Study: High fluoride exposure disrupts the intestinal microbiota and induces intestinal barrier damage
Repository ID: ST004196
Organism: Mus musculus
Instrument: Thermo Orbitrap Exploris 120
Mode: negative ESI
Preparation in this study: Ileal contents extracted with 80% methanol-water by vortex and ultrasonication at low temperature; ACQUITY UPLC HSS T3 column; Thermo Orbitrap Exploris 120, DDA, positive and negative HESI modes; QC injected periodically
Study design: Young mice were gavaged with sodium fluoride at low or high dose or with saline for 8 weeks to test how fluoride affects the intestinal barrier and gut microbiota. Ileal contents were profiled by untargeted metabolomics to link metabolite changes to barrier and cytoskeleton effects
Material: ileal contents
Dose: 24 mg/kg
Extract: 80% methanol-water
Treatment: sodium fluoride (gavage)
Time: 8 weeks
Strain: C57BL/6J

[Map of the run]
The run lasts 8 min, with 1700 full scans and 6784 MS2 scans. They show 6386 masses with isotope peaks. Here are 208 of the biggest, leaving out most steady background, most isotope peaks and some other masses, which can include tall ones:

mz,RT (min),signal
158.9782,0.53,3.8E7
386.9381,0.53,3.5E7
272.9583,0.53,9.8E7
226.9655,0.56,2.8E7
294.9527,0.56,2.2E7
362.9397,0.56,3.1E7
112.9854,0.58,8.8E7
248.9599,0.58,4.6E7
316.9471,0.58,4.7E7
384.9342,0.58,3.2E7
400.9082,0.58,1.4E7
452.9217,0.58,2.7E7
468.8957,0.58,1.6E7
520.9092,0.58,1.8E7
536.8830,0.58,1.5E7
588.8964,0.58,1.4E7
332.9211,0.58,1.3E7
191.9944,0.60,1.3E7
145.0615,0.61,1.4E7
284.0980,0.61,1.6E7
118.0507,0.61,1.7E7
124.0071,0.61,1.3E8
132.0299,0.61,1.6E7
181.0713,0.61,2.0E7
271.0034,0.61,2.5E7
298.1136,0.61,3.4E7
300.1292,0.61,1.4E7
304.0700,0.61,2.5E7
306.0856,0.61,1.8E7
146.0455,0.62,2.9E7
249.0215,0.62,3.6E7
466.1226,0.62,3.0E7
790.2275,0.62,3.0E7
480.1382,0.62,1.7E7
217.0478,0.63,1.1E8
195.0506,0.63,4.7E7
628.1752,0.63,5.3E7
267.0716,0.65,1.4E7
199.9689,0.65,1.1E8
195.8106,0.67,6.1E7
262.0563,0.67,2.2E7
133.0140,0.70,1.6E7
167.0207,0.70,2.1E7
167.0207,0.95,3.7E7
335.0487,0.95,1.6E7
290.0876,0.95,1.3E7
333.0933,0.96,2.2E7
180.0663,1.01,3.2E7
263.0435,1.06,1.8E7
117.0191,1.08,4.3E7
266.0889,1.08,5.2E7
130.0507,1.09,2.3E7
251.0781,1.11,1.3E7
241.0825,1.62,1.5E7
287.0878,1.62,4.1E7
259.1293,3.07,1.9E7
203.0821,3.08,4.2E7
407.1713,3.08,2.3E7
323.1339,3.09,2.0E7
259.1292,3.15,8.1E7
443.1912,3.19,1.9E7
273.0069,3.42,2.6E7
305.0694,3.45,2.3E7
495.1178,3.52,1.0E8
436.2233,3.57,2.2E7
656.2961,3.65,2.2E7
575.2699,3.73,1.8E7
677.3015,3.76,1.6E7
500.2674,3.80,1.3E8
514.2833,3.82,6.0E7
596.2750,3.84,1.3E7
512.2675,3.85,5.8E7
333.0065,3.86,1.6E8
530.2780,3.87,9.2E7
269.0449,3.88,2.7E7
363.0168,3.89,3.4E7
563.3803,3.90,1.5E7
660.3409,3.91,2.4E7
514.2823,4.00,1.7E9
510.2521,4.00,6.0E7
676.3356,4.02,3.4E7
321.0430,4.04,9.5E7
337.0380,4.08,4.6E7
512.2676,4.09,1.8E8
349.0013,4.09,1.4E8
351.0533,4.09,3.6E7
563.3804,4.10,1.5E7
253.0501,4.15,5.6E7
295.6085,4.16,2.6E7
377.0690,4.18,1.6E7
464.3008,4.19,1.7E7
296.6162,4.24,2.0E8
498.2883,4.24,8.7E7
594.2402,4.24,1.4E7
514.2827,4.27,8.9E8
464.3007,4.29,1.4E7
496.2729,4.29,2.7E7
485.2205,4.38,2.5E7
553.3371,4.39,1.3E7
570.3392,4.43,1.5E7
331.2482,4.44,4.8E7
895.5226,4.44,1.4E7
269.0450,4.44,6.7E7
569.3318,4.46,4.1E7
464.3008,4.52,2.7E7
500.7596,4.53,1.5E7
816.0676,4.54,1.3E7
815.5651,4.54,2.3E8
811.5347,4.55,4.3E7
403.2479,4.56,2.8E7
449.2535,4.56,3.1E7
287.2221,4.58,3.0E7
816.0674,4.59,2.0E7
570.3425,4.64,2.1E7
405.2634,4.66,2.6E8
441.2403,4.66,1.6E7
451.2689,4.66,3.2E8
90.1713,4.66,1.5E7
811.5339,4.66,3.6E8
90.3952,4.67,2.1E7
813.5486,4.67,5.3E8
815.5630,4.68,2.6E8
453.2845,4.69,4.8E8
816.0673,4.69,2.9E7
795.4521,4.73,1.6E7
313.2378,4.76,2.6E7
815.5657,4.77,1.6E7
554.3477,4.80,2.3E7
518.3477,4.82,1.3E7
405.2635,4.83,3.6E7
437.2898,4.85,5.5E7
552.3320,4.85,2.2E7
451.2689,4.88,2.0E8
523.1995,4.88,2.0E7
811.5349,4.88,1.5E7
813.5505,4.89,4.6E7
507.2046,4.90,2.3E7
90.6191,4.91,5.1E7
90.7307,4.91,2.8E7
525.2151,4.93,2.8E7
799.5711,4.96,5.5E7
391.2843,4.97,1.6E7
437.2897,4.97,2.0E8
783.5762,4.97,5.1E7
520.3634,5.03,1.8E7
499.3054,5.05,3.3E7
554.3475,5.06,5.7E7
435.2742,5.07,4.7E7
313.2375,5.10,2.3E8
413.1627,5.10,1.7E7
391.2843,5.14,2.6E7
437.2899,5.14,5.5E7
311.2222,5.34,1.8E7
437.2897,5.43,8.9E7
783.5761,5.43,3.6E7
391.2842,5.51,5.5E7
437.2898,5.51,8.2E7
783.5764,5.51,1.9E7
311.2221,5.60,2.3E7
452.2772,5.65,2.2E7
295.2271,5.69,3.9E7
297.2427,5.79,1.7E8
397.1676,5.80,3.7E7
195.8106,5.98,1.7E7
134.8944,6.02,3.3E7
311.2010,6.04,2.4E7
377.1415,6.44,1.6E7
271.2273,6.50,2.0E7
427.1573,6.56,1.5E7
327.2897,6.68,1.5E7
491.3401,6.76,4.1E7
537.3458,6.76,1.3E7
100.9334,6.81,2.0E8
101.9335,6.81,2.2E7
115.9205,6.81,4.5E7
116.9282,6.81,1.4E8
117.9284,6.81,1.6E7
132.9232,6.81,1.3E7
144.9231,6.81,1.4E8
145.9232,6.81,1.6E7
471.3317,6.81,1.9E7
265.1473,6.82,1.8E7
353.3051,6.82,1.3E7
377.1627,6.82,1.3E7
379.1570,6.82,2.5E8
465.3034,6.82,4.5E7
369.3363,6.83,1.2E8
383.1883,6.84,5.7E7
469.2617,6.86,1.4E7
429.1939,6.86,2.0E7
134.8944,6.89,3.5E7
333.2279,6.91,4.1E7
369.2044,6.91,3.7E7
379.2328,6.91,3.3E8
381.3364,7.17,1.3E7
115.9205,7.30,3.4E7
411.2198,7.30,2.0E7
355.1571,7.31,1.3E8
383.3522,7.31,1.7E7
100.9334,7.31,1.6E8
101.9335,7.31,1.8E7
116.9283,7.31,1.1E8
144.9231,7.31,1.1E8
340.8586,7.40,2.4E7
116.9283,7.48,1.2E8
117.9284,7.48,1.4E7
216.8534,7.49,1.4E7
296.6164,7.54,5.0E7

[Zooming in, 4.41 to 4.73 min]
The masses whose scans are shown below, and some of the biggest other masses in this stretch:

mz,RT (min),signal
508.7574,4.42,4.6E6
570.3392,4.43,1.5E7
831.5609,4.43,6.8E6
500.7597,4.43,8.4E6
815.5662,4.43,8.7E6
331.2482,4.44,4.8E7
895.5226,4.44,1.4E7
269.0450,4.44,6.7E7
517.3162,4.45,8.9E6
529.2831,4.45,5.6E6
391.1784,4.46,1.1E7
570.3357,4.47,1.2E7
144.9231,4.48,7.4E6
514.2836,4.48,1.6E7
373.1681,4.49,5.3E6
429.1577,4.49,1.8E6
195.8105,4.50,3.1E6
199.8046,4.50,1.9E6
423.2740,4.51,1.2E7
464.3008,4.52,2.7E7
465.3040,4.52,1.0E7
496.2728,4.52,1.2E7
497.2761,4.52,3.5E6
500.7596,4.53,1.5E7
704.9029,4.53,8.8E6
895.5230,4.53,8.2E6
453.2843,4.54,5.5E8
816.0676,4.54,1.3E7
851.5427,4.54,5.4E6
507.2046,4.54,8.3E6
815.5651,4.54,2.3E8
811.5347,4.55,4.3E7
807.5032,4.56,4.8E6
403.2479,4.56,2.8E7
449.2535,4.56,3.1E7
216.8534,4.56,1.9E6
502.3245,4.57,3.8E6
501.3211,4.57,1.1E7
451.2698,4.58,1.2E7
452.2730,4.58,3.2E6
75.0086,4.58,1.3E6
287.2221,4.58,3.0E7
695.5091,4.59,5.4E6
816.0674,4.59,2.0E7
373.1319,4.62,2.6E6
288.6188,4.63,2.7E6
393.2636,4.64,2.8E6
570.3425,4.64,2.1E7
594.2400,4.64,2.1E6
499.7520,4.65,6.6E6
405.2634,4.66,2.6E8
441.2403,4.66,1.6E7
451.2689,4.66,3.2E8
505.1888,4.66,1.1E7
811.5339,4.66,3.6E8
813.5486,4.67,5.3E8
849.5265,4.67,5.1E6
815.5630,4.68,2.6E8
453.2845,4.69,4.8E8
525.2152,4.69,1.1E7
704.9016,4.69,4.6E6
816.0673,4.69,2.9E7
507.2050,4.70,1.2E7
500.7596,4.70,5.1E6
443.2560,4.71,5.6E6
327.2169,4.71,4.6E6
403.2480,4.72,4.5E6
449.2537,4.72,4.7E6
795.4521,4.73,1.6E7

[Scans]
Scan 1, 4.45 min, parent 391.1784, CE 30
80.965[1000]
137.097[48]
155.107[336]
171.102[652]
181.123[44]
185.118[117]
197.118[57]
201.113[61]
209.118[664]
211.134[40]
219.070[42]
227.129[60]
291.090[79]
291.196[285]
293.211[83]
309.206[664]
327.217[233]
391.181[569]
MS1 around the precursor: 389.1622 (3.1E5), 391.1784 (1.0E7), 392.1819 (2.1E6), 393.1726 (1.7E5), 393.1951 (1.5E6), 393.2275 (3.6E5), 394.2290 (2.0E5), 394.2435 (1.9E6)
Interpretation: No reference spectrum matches. Candidate ion formulas, none certain: C18H31O7S- 0.64. The first would be C18H32O7S as [M-H]-. If C18H31O7S-: fragments: 327.217 C18H31O5-, 309.206 C18H29O4-, 293.211 C18H29O3-, 291.196 C18H27O3-, 291.090 C12H19O6S-, 227.129 C12H19O4-, 219.070 C9H15O4S-, 209.118 C12H17O3-, 201.113 C10H17O4-, 197.118 C11H17O3-, 185.118 C10H17O3-, 181.123 C11H17O2-, 171.102 C9H15O3-, 155.107 C9H15O2-, 137.097 C9H13O-, 80.965 HO3S-.

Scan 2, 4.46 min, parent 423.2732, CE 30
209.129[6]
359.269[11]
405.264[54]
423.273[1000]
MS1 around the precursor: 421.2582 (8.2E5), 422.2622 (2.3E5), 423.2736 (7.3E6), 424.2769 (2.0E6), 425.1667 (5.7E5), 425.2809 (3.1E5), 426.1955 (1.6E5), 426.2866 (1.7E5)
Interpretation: Likely formula C24H40O6 ([M-H]-, ion C24H39O6-). A better scan would help confirm this. (p = 0.86).
Peak formulas, by exact mass: m/z 423.273 C24H39O6- (precursor); m/z 405.264 C24H37O5-
Chance of each structure for C24H40O6 [M-H]-: CC(C(O)CC(=O)O)C1CCC2C3C(O)CC4CC(O)CCC4(C)C3CC(O)C12C (0.11); other (0.89)

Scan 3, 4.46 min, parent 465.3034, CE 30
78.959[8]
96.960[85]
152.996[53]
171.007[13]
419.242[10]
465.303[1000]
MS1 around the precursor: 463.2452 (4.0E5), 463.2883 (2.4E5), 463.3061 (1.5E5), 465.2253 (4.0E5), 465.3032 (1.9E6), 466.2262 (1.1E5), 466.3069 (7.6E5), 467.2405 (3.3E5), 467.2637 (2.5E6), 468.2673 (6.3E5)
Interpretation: Likely formula C27H46O4S ([M-H]-, ion C27H45O4S-). (p = 0.79). Class: Steroids and steroid derivatives. A better scan would help confirm this.
Peak formulas, by exact mass: m/z 465.303 C27H45O4S- (precursor); m/z 96.960 HO4S-
Chance of each structure for C27H46O4S [M-H]-: cholesterol sulfate, CC(C)CCCC(C)C1CCC2C3CC=C4CC(OS(=O)(=O)O)CCC4(C)C3CCC12C (0.33); CC(C)CCCC(C)C1CCC2C3CC=C4C(OS(=O)(=O)O)CCCC4(C)C3CCC12C (0.13); CC(CCC(C)(C)C)C1CCC2C3CC=C4CC(OS(=O)(=O)O)CCC4(C)C3CCC12C (0.07); CC(C)CCCC(C)C1CC2C3CC=C4CC(OS(=O)(=O)O)CCC4(C)C3CCC2(C)C1 (0.06); CC(C)CCCC(C)C1CCC2C3CC=C4CCCC(OS(=O)(=O)O)C4(C)C3CCC12C (0.04); other (0.37)

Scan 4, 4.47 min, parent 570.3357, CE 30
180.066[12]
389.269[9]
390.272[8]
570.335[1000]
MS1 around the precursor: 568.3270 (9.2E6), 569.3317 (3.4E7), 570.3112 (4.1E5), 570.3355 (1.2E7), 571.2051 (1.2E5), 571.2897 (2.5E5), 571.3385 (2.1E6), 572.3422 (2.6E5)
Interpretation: Tentative composition C33H46NO7-. What was isolated is the M+2 isotope of that ion. (p = 0.76)

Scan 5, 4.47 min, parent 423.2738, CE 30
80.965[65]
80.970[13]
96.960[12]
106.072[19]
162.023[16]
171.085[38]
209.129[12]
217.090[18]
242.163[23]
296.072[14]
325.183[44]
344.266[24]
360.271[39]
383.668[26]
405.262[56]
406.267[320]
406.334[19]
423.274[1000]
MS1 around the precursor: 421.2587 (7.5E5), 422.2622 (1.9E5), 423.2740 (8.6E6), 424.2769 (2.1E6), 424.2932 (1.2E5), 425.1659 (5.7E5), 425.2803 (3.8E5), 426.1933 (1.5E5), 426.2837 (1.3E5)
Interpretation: Ion formula C24H39O6-; adduct and structure open. A better scan would help confirm this.

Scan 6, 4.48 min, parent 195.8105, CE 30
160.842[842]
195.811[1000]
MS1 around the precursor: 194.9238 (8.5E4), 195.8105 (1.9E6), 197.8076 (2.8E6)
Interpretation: Likely inorganic or metal-containing ion. A better scan would help confirm this. (p = 0.78)

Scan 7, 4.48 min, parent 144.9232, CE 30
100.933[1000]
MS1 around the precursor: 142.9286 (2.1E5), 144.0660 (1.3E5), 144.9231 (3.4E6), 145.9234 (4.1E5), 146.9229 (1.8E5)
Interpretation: Likely inorganic or metal-containing ion. A better scan would help confirm this. (p = 0.78)

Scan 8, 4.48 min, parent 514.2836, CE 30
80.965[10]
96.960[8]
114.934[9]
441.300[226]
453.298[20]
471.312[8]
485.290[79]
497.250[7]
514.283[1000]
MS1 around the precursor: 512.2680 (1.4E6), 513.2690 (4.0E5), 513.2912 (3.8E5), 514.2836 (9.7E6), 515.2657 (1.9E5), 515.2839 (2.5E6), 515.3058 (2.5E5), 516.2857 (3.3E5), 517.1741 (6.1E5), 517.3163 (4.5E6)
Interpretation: Tentative composition C26H44NO7S-. A better scan would help confirm this.

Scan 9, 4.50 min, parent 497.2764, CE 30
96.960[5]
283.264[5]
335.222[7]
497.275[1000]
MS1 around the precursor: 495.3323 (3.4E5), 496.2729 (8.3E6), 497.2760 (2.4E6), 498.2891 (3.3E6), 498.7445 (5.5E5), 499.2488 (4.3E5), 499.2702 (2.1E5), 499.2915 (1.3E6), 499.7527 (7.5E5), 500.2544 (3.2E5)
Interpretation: Tentative composition C26H41O9-. This ion alone may not settle the call. (p = 0.64).
Peak formulas, by exact mass: m/z 497.275 C26H41O9- (precursor); m/z 335.222 C20H31O4-; m/z 283.264 C18H35O2-

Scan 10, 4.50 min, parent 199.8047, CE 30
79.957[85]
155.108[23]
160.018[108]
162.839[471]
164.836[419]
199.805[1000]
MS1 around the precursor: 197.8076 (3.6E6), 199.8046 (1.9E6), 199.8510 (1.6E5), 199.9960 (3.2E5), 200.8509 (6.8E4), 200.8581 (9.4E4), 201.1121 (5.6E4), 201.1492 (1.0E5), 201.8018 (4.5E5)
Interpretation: Likely inorganic or metal-containing ion. (p = 0.80)

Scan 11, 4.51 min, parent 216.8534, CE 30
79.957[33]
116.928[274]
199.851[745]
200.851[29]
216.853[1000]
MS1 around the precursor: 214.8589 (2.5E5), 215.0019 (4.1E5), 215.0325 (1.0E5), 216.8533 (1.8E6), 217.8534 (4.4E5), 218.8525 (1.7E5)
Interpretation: Likely inorganic or metal-containing ion. (p = 0.80)

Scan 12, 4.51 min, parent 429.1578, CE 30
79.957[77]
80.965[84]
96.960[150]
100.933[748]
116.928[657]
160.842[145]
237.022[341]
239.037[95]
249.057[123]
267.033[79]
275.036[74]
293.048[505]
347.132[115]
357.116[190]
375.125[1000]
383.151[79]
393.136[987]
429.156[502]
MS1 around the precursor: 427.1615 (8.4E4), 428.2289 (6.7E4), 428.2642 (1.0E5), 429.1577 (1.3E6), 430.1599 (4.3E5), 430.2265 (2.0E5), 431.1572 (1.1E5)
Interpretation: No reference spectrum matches. Formula: undetermined. Mass differences fit 2 H2O to 393.136, 3 H2O to 375.125.

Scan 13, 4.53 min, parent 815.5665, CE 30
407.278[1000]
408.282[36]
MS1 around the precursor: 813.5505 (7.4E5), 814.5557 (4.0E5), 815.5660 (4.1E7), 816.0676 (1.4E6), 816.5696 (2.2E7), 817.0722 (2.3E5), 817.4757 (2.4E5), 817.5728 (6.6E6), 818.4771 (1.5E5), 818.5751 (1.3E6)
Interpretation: Ion formula C48H79O10-; adduct and structure open.

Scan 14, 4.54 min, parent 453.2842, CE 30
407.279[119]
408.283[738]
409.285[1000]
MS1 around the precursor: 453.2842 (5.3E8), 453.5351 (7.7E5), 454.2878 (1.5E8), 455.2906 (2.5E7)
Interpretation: Ion formula C25H41O7-; adduct and structure open. Some main peaks are unassigned, so the spectrum may be mixed.

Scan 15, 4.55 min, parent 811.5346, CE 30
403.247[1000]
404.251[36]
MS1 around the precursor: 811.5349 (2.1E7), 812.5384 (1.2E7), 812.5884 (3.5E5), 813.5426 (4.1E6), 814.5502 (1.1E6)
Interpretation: Ion formula C48H75O10-; adduct and structure open. A better scan would help confirm this.

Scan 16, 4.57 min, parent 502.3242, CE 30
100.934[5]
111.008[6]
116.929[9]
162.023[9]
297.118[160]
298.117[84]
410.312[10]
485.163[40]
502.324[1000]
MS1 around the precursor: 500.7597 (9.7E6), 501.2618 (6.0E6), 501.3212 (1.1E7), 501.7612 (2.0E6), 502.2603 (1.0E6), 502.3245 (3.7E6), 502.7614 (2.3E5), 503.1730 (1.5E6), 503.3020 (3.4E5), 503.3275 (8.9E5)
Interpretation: Tentative composition C30H45O6-. What was isolated is the M+1 isotope of that ion.

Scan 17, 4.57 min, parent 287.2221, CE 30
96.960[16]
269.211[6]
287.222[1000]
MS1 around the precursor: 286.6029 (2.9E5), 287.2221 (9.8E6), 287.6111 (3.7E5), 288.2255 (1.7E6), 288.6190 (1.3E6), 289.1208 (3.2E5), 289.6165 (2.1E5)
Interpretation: Ion formula C16H31O4-; adduct and structure open.

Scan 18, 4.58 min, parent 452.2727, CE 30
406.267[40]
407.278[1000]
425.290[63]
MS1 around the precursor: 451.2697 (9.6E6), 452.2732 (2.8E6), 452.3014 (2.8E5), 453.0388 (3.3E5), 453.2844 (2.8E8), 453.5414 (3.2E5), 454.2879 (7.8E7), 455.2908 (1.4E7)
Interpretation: Ion formula C25H39O7-; adduct and structure open. What was isolated is the M+1 isotope of that ion.

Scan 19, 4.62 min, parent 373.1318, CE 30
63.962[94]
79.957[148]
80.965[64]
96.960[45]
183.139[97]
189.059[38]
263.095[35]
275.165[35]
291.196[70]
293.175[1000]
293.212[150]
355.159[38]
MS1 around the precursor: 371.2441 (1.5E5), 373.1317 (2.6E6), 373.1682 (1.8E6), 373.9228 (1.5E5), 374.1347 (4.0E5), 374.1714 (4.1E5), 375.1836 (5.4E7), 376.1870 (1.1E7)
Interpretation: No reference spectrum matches. Candidate ion formulas, none certain: C17H25O7S- 0.73. The first would be C17H26O7S as [M-H]-. If C17H25O7S-: fragments: 293.175 C17H25O4-, 183.139 C11H19O2-, 96.960 HO4S-, 80.965 HO3S-. Mass differences fit SO3 to 293.175.

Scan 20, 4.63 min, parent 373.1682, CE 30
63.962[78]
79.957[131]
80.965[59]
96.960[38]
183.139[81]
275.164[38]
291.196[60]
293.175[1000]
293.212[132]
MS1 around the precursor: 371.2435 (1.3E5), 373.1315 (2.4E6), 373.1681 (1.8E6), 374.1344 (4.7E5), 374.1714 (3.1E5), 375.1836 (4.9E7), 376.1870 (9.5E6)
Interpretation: Likely formula C18H30O6S ([M-H]-, ion C18H29O6S-). A better scan would help confirm this. (p = 0.93) The spectrum may be mixed.
Peak formulas, by exact mass: m/z 293.212 C18H29O3-; m/z 293.175 C17H25O4-; m/z 291.196 C18H27O3-; m/z 183.139 C11H19O2-; m/z 80.965 HO3S-

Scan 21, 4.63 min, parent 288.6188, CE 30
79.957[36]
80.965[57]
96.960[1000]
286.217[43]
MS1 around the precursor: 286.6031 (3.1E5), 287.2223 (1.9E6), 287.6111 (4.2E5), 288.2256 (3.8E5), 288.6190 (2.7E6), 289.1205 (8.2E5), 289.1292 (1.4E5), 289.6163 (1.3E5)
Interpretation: Likely inorganic or metal-containing ion. (p = 0.80)

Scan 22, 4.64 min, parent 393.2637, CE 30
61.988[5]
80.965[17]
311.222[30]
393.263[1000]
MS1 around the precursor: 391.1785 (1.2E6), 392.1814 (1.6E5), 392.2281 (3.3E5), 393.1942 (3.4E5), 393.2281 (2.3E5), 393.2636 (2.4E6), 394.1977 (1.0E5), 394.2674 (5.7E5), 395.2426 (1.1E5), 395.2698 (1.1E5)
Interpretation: Tentative composition C23H37O5-. (p = 0.60).
Peak formulas, by exact mass: m/z 393.263 C23H37O5- (precursor); m/z 311.222 C18H31O4-

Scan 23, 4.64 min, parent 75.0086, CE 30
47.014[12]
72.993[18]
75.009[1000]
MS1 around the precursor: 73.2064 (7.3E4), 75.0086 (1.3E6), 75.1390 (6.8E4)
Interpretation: Ion formula C2H3O3-; adduct and structure open. A better scan would help confirm this.

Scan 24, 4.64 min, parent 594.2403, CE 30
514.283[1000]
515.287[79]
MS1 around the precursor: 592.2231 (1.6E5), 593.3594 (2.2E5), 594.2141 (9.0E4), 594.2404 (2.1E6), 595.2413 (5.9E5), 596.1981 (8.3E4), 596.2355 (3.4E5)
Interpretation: Likely formula C26H45NO10S2 ([M-H]-, ion C26H44NO10S2-). (p = 0.89).
Peak formulas, by exact mass: m/z 514.283 C26H44NO7S-
Chance of each structure for C26H45NO10S2 [M-H]-: CC(CCC(=O)NCCS(=O)(=O)O)C1CCC2C3C(OS(=O)(=O)O)CC4CC(O)CCC4(C)C3CC(O)C12C (0.12); CC(CCC(=O)NCCS(=O)(=O)O)C1CCC2C3C(OS(=O)(=O)O)C(O)C4CC(O)CCC4(C)C3CCC12C (0.10); 3-Sulfocholyltaurine, CC(CCC(=O)NCCS(=O)(=O)O)C1CCC2C3C(O)CC4CC(OS(=O)(=O)O)CCC4(C)C3CC(O)C12C (0.10); other (0.68)

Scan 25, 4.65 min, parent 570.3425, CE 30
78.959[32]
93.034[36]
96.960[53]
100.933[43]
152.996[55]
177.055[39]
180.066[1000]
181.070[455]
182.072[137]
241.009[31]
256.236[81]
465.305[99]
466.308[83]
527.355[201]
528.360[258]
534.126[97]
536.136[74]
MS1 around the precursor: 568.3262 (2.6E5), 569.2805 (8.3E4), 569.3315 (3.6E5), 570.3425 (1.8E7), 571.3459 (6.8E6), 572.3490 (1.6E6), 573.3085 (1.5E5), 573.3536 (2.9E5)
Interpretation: Tyr-CA, CC(CCC(=O)NC(Cc1ccc(O)cc1)C(=O)O)C1CCC2C3C(O)CC4CC(O)CCC4(C)C3CC(O)C12C or a close isomer (C33H49NO7, [M-H]-).

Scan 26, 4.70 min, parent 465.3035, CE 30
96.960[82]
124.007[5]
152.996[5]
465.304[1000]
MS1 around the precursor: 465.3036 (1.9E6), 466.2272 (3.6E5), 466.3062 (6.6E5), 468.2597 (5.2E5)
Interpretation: [M-H]- of C27H46O4S; a weak lead is cholesterol sulfate, CC(C)CCCC(C)C1CCC2C3CC=C4CC(OS(=O)(=O)O)CCC4(C)C3CCC12C or something close to it. (p = 0.52).
Peak formulas, by exact mass: m/z 465.304 C27H45O4S- (precursor); m/z 96.960 HO4S-
Chance of each structure for C27H46O4S [M-H]-: cholesterol sulfate, CC(C)CCCC(C)C1CCC2C3CC=C4CC(OS(=O)(=O)O)CCC4(C)C3CCC12C (0.39); CC(C)CCCC(C)C1CCC2C3CC=C4C(OS(=O)(=O)O)CCCC4(C)C3CCC12C (0.12); CC(CCC(C)(C)C)C1CCC2C3CC=C4CC(OS(=O)(=O)O)CCC4(C)C3CCC12C (0.07); CC(C)CCCC(C)C1CC2C3CC=C4CC(OS(=O)(=O)O)CCC4(C)C3CCC2(C)C1 (0.06); CC(C)CCCC(C)C1CCC2C3CC=C4CCCC(OS(=O)(=O)O)C4(C)C3CCC12C (0.04); other (0.32)

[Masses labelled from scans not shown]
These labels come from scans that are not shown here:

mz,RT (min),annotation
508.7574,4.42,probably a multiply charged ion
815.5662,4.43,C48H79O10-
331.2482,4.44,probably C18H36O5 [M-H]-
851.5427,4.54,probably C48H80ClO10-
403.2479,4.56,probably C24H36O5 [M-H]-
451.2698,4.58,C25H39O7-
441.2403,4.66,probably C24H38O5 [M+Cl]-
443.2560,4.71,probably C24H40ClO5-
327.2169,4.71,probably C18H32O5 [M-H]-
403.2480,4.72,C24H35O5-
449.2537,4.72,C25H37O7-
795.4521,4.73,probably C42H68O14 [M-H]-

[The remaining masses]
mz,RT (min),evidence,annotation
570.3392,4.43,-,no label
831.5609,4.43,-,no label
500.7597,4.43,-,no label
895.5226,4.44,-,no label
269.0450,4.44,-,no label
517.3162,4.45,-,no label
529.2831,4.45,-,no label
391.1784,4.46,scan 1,no label
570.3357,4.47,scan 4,perhaps an isotope peak of C33H46NO7-
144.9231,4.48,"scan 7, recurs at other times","probably an inorganic or metal-containing ion (perhaps background, or a peak's tail)"
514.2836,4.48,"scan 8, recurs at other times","tentatively C26H44NO7S- (perhaps background, or a peak's tail)"
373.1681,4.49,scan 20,probably C18H30O6S [M-H]- (the spectrum may be mixed)
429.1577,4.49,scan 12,no label
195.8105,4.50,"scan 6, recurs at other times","probably an inorganic or metal-containing ion (perhaps background, or a peak's tail)"
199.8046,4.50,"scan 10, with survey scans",probably an isotope peak of 197.8076
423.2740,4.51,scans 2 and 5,probably C24H40O6 [M-H]-
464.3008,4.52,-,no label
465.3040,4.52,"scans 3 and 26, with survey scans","probably an isotope peak of 464.3008, and not the ion that its scan alone suggests"
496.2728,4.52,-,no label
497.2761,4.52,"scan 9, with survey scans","probably an isotope peak of 496.2728, and not the ion that its scan alone suggests"
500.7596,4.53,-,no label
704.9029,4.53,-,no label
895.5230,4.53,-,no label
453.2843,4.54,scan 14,probably C25H41O7- (the spectrum may be mixed)
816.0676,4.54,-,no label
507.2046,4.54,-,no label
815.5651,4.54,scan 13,probably C48H79O10-
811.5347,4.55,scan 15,probably C48H75O10-
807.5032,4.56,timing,probably [2M-H]- of the molecule that gives 403.2479 (C24H36O5)
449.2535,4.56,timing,probably [M+HCOO]- of the molecule that gives 403.2479 (C24H36O5)
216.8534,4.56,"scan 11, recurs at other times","probably an inorganic or metal-containing ion (perhaps background, or a peak's tail)"
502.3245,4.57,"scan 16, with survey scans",probably an isotope peak of 501.3211
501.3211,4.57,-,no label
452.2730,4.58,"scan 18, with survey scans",probably an isotope peak of 451.2698
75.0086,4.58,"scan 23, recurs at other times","probably C2H3O3- (perhaps background, or a peak's tail)"
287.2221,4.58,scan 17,probably C16H31O4-
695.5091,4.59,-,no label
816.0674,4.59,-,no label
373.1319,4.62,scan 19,no label
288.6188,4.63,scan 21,probably an inorganic or metal-containing ion
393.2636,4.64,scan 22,tentatively C23H37O5-
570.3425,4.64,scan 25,"likely Tyr-CA or an isomer, C33H49NO7 [M-H]-"
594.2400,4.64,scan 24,probably C26H45NO10S2 [M-H]-
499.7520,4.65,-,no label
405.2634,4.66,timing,probably [M-H]- of the molecule that gives 441.2403 (C24H38O5)
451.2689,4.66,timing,probably [M+HCOO]- of the molecule that gives 441.2403 (C24H38O5)
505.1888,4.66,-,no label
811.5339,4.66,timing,probably [2M-H]- of the molecule that gives 441.2403 (C24H38O5)
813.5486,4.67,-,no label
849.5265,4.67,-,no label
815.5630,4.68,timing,probably [2M-H]- of the molecule that gives 443.2560 (C24H40O5)
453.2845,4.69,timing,probably [M+HCOO]- of the molecule that gives 443.2560 (C24H40O5)
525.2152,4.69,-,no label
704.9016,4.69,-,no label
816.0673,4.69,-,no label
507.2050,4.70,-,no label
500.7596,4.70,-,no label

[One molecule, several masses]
- At 4.56 min, 3 masses probably come from one molecule, C24H36O5: 403.2479 [M-H]-, 449.2535 [M+HCOO]- and 807.5032 [2M-H]-.
- At 4.66 min, 4 masses probably come from one molecule, C24H38O5: 441.2403 [M+Cl]-, 405.2634 [M-H]-, 451.2689 [M+HCOO]- and 811.5339 [2M-H]-.
- At 4.71 min, 3 masses probably come from one molecule, C24H40O5: 443.2560 [M+Cl]-, 453.2845 [M+HCOO]- and 815.5630 [2M-H]-.